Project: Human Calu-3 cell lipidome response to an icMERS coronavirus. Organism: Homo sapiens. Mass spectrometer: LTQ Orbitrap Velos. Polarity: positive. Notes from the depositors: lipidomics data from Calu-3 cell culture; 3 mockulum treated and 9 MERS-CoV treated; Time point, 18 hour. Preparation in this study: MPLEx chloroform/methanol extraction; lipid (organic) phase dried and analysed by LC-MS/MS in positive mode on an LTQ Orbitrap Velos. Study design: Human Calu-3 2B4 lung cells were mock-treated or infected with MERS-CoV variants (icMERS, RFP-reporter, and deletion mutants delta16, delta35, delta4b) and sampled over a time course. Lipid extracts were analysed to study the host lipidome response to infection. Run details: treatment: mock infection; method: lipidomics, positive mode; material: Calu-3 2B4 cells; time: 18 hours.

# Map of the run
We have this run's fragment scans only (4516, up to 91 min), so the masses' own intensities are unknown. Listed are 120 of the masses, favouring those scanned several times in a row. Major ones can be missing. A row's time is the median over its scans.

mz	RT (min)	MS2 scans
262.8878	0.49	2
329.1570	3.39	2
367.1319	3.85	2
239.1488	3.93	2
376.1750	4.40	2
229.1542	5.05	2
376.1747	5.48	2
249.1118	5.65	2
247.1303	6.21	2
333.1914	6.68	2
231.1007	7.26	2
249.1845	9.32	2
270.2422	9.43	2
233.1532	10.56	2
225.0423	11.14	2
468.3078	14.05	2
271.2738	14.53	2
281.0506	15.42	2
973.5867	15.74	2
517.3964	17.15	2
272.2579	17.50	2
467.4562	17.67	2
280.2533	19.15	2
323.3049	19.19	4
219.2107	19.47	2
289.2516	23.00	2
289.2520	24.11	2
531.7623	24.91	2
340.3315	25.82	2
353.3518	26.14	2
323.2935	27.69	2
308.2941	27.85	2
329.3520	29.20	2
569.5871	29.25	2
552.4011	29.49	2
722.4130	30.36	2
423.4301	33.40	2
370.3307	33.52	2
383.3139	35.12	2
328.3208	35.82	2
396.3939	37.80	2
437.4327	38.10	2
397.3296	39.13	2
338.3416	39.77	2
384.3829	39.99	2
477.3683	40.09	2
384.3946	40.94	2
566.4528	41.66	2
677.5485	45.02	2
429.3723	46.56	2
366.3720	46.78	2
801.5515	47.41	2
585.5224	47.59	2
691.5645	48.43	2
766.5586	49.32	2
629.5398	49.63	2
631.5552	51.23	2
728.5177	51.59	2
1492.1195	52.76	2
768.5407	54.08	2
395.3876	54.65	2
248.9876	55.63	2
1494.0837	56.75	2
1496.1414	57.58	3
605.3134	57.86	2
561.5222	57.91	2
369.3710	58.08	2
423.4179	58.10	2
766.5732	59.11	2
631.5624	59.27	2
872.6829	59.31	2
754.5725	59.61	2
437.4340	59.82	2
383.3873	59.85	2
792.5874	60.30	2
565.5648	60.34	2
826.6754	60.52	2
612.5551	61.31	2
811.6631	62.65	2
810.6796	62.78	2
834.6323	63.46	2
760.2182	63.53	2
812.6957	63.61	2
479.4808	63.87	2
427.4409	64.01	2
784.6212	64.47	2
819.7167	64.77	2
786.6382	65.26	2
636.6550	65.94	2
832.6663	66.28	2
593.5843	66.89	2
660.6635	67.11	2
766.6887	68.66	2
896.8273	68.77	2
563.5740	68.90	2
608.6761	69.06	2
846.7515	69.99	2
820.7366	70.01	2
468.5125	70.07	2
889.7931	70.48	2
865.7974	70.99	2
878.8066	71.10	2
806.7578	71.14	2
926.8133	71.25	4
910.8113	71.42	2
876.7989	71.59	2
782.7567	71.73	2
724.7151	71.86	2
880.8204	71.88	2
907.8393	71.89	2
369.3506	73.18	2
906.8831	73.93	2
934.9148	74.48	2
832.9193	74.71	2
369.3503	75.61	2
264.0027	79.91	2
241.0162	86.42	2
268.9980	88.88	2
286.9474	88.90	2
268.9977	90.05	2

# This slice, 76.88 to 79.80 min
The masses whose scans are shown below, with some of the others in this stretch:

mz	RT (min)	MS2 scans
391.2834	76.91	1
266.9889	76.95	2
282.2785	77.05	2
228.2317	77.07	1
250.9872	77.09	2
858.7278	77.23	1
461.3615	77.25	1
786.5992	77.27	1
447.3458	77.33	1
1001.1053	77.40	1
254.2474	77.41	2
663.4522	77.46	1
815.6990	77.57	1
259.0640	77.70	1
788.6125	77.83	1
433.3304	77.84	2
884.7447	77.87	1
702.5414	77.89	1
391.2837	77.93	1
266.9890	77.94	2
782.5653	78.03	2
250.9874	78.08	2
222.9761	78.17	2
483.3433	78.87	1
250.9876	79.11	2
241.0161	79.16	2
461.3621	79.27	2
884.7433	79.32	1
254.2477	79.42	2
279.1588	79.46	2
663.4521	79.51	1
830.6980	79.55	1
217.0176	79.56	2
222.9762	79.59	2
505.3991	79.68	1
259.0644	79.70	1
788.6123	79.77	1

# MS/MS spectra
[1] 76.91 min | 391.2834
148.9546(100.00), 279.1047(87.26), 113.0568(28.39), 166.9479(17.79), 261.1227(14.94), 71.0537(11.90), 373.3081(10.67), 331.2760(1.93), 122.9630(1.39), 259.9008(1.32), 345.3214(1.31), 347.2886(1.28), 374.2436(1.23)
Ion formula probably C24H39O4+. This scan alone may not settle the call. Some main peaks are unassigned, so the spectrum may be mixed.

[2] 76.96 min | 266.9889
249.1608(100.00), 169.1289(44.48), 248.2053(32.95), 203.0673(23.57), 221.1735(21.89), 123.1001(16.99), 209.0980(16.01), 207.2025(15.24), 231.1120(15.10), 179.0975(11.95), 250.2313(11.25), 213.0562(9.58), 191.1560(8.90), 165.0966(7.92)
Reads as inorganic or metal-containing ion. This scan alone may not settle the call. (p = 0.78)

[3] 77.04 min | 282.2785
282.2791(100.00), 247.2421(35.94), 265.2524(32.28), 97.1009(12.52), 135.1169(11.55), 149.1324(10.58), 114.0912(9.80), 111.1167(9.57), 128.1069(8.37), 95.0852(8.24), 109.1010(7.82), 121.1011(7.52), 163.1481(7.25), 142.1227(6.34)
A weak lead: FA 18:1 amide, C18H35NO, [M+H]+. (p = 0.61).
Peak formulas, by exact mass:
- 95.0852 C7H11+ loss of C11H25NO
- 97.1009 C7H13+ loss of C11H23NO
- 109.1010 C8H13+ loss of C10H23NO
- 111.1167 C8H15+ loss of C10H21NO
- 114.0912 C6H12NO+ loss of C12H24
- 121.1011 C9H13+
- 128.1069 C7H14NO+ loss of C11H22
- 135.1169 C10H15+
- 142.1227 C8H16NO+ loss of C10H20
- 149.1324 C11H17+
- 247.2421 C18H31+ loss of H2O + NH3
- 265.2524 C18H33O+ loss of NH3
- 282.2791 C18H36NO+ (precursor)

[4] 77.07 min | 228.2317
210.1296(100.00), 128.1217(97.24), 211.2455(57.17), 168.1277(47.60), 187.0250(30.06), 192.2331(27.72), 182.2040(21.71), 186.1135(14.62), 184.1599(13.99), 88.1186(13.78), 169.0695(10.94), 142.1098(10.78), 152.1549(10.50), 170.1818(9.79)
Ion formula probably C14H30NO+.

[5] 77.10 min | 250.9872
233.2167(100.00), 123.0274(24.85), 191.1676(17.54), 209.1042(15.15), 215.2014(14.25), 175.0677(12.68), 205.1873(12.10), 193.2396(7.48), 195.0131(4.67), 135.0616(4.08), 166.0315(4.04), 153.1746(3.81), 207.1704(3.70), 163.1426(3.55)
Reads as inorganic or metal-containing ion. This scan alone may not settle the call. (p = 0.78)

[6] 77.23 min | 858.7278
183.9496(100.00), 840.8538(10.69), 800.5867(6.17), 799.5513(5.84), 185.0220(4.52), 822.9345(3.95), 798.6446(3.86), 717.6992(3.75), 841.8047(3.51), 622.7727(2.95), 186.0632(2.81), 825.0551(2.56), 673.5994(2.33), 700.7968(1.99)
Ion formula probably C50H101NO7P+. This ion alone may not settle the call. Some main peaks are unassigned, so the spectrum may be mixed.

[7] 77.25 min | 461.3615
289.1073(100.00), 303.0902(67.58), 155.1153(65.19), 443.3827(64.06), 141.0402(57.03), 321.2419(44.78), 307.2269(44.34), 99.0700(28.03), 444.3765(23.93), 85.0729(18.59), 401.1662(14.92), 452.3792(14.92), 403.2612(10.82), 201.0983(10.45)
Ion formula probably C29H49O4+. Some main peaks are unassigned, so the spectrum may be mixed.

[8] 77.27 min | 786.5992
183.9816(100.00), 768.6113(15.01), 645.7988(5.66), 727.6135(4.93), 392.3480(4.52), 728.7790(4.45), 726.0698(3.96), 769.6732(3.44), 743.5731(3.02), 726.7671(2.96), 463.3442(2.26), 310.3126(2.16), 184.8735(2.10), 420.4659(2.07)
Ion formula probably C44H85NO8P+. Some main peaks are unassigned, so the spectrum may be mixed.

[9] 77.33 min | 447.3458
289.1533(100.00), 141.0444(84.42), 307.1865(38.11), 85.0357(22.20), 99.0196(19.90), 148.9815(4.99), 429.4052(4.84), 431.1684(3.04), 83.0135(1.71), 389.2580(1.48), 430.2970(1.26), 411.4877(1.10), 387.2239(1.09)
Ion formula probably C28H47O4+. This scan alone may not settle the call. Some main peaks are unassigned, so the spectrum may be mixed.

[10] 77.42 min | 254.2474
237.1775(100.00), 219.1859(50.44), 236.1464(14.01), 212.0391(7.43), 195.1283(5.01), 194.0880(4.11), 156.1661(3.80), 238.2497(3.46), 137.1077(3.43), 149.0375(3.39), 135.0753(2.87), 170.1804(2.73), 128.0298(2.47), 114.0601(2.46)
Composition C16H32NO+; not identified further. This scan alone may not settle the call. Some main peaks are unassigned, so the spectrum may be mixed.

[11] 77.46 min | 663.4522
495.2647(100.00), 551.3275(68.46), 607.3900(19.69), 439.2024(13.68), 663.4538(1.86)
Tentatively Tris(2,4-di-tert-butylphenyl)phosphate, CC(C)(C)c1ccc(OP(=O)(Oc2ccc(C(C)(C)C)cc2C(C)(C)C)Oc2ccc(C(C)(C)C)cc2C(C)(C)C)c(C(C)(C)C)c1 (C42H63O4P, [M+H]+). (p = 0.54). Class: Organic phosphoric acids and derivatives.
Peak formulas, by exact mass:
- 439.2024 C26H32O4P+
- 495.2647 C30H40O4P+ loss of C12H24
- 551.3275 C34H48O4P+ loss of C8H16
- 607.3900 C38H56O4P+ loss of C4H8
- 663.4538 C42H64O4P+ (precursor)
Ranked candidates for C42H63O4P [M+H]+:
- 0.54 Tris(2,4-di-tert-butylphenyl)phosphate, CC(C)(C)c1ccc(OP(=O)(Oc2ccc(C(C)(C)C)cc2C(C)(C)C)Oc2ccc(C(C)(C)C)cc2C(C)(C)C)c(C(C)(C)C)c1
- 0.04 tris(3,5-ditert-butylphenyl) phosphate, CC(C)(C)c1cc(OP(=O)(Oc2cc(C(C)(C)C)cc(C(C)(C)C)c2)Oc2cc(C(C)(C)C)cc(C(C)(C)C)c2)cc(C(C)(C)C)c1
- 0.42 something else

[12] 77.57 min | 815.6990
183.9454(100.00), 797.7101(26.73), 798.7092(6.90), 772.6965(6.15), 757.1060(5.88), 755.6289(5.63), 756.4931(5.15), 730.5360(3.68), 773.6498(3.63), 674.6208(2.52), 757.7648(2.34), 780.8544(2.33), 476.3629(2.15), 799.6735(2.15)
Ion formula probably C47H96N2O6P+. Some main peaks are unassigned, so the spectrum may be mixed.

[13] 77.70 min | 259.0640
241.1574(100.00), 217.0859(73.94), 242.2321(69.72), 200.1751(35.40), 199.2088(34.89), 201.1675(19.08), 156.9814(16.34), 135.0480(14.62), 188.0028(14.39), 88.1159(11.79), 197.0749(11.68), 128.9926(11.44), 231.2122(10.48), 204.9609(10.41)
No confident formula. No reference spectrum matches.

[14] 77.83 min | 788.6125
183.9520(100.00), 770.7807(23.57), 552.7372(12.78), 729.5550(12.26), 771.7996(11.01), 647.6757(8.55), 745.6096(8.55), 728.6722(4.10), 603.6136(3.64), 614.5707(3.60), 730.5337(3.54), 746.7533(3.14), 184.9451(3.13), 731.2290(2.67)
Ion formula probably C44H87NO8P+. This scan alone may not settle the call. Some main peaks are unassigned, so the spectrum may be mixed.

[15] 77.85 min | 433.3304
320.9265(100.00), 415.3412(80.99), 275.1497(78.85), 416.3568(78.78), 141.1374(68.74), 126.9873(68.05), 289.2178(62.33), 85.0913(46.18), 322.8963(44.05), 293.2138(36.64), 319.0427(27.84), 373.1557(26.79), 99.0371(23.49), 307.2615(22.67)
Ion formula probably C27H45O4+. Some main peaks are unassigned, so the spectrum may be mixed.

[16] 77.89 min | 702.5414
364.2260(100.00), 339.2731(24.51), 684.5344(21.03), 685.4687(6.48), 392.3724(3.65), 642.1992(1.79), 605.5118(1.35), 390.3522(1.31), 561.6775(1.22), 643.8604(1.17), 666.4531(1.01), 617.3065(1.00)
Ion formula probably C39H77NO7P+. This scan alone may not settle the call.

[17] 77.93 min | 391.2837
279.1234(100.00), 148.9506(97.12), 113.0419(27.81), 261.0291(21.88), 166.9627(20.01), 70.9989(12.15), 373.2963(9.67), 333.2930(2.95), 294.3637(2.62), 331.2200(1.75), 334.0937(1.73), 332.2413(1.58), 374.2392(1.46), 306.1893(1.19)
Ion formula probably C24H39O4+. This scan alone may not settle the call. Some main peaks are unassigned, so the spectrum may be mixed.

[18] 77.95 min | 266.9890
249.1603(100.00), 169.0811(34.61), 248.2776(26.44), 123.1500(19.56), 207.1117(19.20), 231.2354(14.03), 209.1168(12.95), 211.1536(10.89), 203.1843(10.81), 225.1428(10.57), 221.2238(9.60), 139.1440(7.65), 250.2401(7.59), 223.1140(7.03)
Reads as inorganic or metal-containing ion. This scan alone may not settle the call. (p = 0.78)

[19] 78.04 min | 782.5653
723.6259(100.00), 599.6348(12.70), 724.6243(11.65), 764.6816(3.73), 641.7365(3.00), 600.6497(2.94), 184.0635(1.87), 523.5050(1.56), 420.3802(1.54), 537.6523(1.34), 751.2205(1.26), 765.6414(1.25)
Composition C42H82NNaO8P+; not identified further. This scan alone may not settle the call. Some main peaks are unassigned, so the spectrum may be mixed.

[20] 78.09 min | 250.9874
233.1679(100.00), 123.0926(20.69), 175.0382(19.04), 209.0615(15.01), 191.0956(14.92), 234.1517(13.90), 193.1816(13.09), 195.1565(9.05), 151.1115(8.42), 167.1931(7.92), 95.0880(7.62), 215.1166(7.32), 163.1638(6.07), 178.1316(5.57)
Reads as inorganic or metal-containing ion. This scan alone may not settle the call. (p = 0.78)

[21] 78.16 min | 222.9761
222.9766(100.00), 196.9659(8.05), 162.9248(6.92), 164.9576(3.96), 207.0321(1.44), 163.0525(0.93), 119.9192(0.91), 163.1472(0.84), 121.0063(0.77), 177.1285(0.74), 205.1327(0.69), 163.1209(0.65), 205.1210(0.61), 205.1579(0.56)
Reads as inorganic or metal-containing ion. (p = 0.80)

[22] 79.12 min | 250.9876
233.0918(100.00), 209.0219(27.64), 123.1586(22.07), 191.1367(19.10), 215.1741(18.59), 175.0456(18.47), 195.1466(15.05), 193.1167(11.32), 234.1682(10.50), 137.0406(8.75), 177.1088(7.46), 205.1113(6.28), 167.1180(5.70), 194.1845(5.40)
Reads as inorganic or metal-containing ion. This scan alone may not settle the call. (p = 0.78)

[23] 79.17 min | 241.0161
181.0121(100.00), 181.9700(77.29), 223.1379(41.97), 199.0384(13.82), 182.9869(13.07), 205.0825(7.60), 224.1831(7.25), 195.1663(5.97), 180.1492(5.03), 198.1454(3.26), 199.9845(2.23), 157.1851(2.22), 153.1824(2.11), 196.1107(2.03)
Reads as inorganic or metal-containing ion. This scan alone may not settle the call. (p = 0.73)

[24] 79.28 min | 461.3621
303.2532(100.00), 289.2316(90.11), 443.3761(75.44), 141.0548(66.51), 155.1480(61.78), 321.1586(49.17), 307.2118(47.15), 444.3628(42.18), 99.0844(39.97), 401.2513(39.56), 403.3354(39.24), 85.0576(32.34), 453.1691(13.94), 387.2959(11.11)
Ion formula probably C29H49O4+. This scan alone may not settle the call. Some main peaks are unassigned, so the spectrum may be mixed.

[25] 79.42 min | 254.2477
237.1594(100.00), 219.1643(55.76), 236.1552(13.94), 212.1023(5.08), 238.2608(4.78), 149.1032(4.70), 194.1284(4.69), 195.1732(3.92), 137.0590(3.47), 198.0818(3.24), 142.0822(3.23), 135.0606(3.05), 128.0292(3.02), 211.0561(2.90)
Composition C16H32NO+; not identified further. This scan alone may not settle the call. Some main peaks are unassigned, so the spectrum may be mixed.

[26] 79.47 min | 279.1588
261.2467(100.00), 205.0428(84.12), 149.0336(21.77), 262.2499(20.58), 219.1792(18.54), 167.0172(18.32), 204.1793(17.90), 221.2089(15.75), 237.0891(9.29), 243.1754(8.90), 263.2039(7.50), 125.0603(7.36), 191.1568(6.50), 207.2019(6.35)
Ion formula probably C16H23O4+. This scan alone may not settle the call. Some main peaks are unassigned, so the spectrum may be mixed.

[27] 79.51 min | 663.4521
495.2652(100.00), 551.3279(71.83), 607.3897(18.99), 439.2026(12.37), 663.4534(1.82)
Tentatively Tris(2,4-di-tert-butylphenyl)phosphate, CC(C)(C)c1ccc(OP(=O)(Oc2ccc(C(C)(C)C)cc2C(C)(C)C)Oc2ccc(C(C)(C)C)cc2C(C)(C)C)c(C(C)(C)C)c1 (C42H63O4P, [M+H]+). (p = 0.54). Class: Organic phosphoric acids and derivatives.
Peak formulas, by exact mass:
- 439.2026 C26H32O4P+
- 495.2652 C30H40O4P+ loss of C12H24
- 551.3279 C34H48O4P+ loss of C8H16
- 607.3897 C38H56O4P+ loss of C4H8
- 663.4534 C42H64O4P+ (precursor)
Ranked candidates for C42H63O4P [M+H]+:
- 0.54 Tris(2,4-di-tert-butylphenyl)phosphate, CC(C)(C)c1ccc(OP(=O)(Oc2ccc(C(C)(C)C)cc2C(C)(C)C)Oc2ccc(C(C)(C)C)cc2C(C)(C)C)c(C(C)(C)C)c1
- 0.04 tris(3,5-ditert-butylphenyl) phosphate, CC(C)(C)c1cc(OP(=O)(Oc2cc(C(C)(C)C)cc(C(C)(C)C)c2)Oc2cc(C(C)(C)C)cc(C(C)(C)C)c2)cc(C(C)(C)C)c1
- 0.42 something else

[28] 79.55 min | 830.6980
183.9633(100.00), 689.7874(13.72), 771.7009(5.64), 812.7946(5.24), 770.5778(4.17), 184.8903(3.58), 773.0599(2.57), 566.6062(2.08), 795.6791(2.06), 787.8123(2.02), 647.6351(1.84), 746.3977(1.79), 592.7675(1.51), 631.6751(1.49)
Ion formula probably C48H97NO7P+. (p = 0.55).
Peak formulas, by exact mass:
- 183.9633 C2H3NO7P+
- 771.7009 C47H96O5P+ loss of CHNO2

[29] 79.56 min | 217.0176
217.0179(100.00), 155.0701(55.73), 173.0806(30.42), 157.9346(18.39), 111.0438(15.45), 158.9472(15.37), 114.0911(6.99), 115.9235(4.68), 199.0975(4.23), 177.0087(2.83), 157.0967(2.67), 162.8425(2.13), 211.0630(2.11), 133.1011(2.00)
Small ions: 111.0438 C6H7O2+. No confident formula. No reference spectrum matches.

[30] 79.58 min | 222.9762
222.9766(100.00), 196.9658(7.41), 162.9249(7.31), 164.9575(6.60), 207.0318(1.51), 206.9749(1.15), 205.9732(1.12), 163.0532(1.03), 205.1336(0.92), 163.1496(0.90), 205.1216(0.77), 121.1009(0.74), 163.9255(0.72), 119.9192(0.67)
Reads as inorganic or metal-containing ion. (p = 0.80)

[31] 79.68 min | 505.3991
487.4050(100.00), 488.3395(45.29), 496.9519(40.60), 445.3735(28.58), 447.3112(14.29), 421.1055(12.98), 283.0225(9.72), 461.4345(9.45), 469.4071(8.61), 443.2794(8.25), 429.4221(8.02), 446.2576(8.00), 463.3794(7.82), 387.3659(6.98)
Ion formula probably C30H53N2O4+. This scan alone may not settle the call.

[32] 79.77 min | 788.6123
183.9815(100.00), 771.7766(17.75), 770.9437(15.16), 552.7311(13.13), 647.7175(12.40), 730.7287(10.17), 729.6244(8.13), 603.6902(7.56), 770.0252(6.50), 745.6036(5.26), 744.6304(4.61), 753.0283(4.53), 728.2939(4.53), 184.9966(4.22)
Ion formula probably C44H87NO8P+. This scan alone may not settle the call. Some main peaks are unassigned, so the spectrum may be mixed.

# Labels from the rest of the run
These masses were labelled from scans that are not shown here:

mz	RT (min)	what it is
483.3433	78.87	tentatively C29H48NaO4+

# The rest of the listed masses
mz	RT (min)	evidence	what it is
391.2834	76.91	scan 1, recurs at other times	tentatively C24H39O4+ (the spectrum may be mixed) (perhaps background, or a peak's tail)
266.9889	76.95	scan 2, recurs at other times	probably an inorganic or metal-containing ion (perhaps background, or a peak's tail)
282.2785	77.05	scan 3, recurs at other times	tentatively FA 18:1 amide, C18H35NO [M+H]+, usually a lab contaminant (perhaps background, or a peak's tail)
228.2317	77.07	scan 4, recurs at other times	tentatively C14H30NO+ (perhaps background, or a peak's tail)
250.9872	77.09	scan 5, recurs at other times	probably an inorganic or metal-containing ion (perhaps background, or a peak's tail)
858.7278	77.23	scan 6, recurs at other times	tentatively C50H101NO7P+ (the spectrum may be mixed) (perhaps background, or a peak's tail)
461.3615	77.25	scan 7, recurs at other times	tentatively C29H49O4+ (the spectrum may be mixed) (perhaps background, or a peak's tail)
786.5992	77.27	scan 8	tentatively C44H85NO8P+ (the spectrum may be mixed)
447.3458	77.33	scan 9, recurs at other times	tentatively C28H47O4+ (the spectrum may be mixed) (perhaps background, or a peak's tail)
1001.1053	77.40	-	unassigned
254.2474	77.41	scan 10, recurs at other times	probably C16H32NO+ (the spectrum may be mixed) (perhaps background, or a peak's tail)
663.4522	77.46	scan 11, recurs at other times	tentatively Tris(2,4-di-tert-butylphenyl)phosphate, C42H63O4P [M+H]+, usually a lab contaminant (perhaps background, or a peak's tail)
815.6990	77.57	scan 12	tentatively C47H96N2O6P+ (the spectrum may be mixed)
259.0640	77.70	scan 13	unassigned
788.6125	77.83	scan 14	tentatively C44H87NO8P+ (the spectrum may be mixed)
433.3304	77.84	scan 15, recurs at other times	tentatively C27H45O4+ (the spectrum may be mixed) (perhaps background, or a peak's tail)
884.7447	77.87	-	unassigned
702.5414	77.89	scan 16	tentatively C39H77NO7P+
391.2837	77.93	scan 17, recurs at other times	tentatively C24H39O4+ (the spectrum may be mixed) (perhaps background, or a peak's tail)
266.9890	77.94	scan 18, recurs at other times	probably an inorganic or metal-containing ion (perhaps background, or a peak's tail)
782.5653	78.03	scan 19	probably C42H82NNaO8P+ (the spectrum may be mixed)
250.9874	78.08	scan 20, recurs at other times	probably an inorganic or metal-containing ion (perhaps background, or a peak's tail)
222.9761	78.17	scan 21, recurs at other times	probably an inorganic or metal-containing ion (perhaps background, or a peak's tail)
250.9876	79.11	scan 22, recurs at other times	probably an inorganic or metal-containing ion (perhaps background, or a peak's tail)
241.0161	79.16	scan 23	probably an inorganic or metal-containing ion
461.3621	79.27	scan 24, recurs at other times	tentatively C29H49O4+ (the spectrum may be mixed) (perhaps background, or a peak's tail)
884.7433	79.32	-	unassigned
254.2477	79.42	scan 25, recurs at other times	probably C16H32NO+ (the spectrum may be mixed) (perhaps background, or a peak's tail)
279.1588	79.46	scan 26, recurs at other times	tentatively C16H23O4+ (the spectrum may be mixed) (perhaps background, or a peak's tail)
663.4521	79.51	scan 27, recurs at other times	tentatively Tris(2,4-di-tert-butylphenyl)phosphate, C42H63O4P [M+H]+, usually a lab contaminant (perhaps background, or a peak's tail)
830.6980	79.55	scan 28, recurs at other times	tentatively C48H97NO7P+ (perhaps background, or a peak's tail)
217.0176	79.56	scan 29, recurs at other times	unassigned (perhaps background, or a peak's tail)
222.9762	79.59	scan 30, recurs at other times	probably an inorganic or metal-containing ion (perhaps background, or a peak's tail)
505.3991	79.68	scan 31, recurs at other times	tentatively C30H53N2O4+ (perhaps background, or a peak's tail)
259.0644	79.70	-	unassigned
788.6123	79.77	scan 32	tentatively C44H87NO8P+ (the spectrum may be mixed)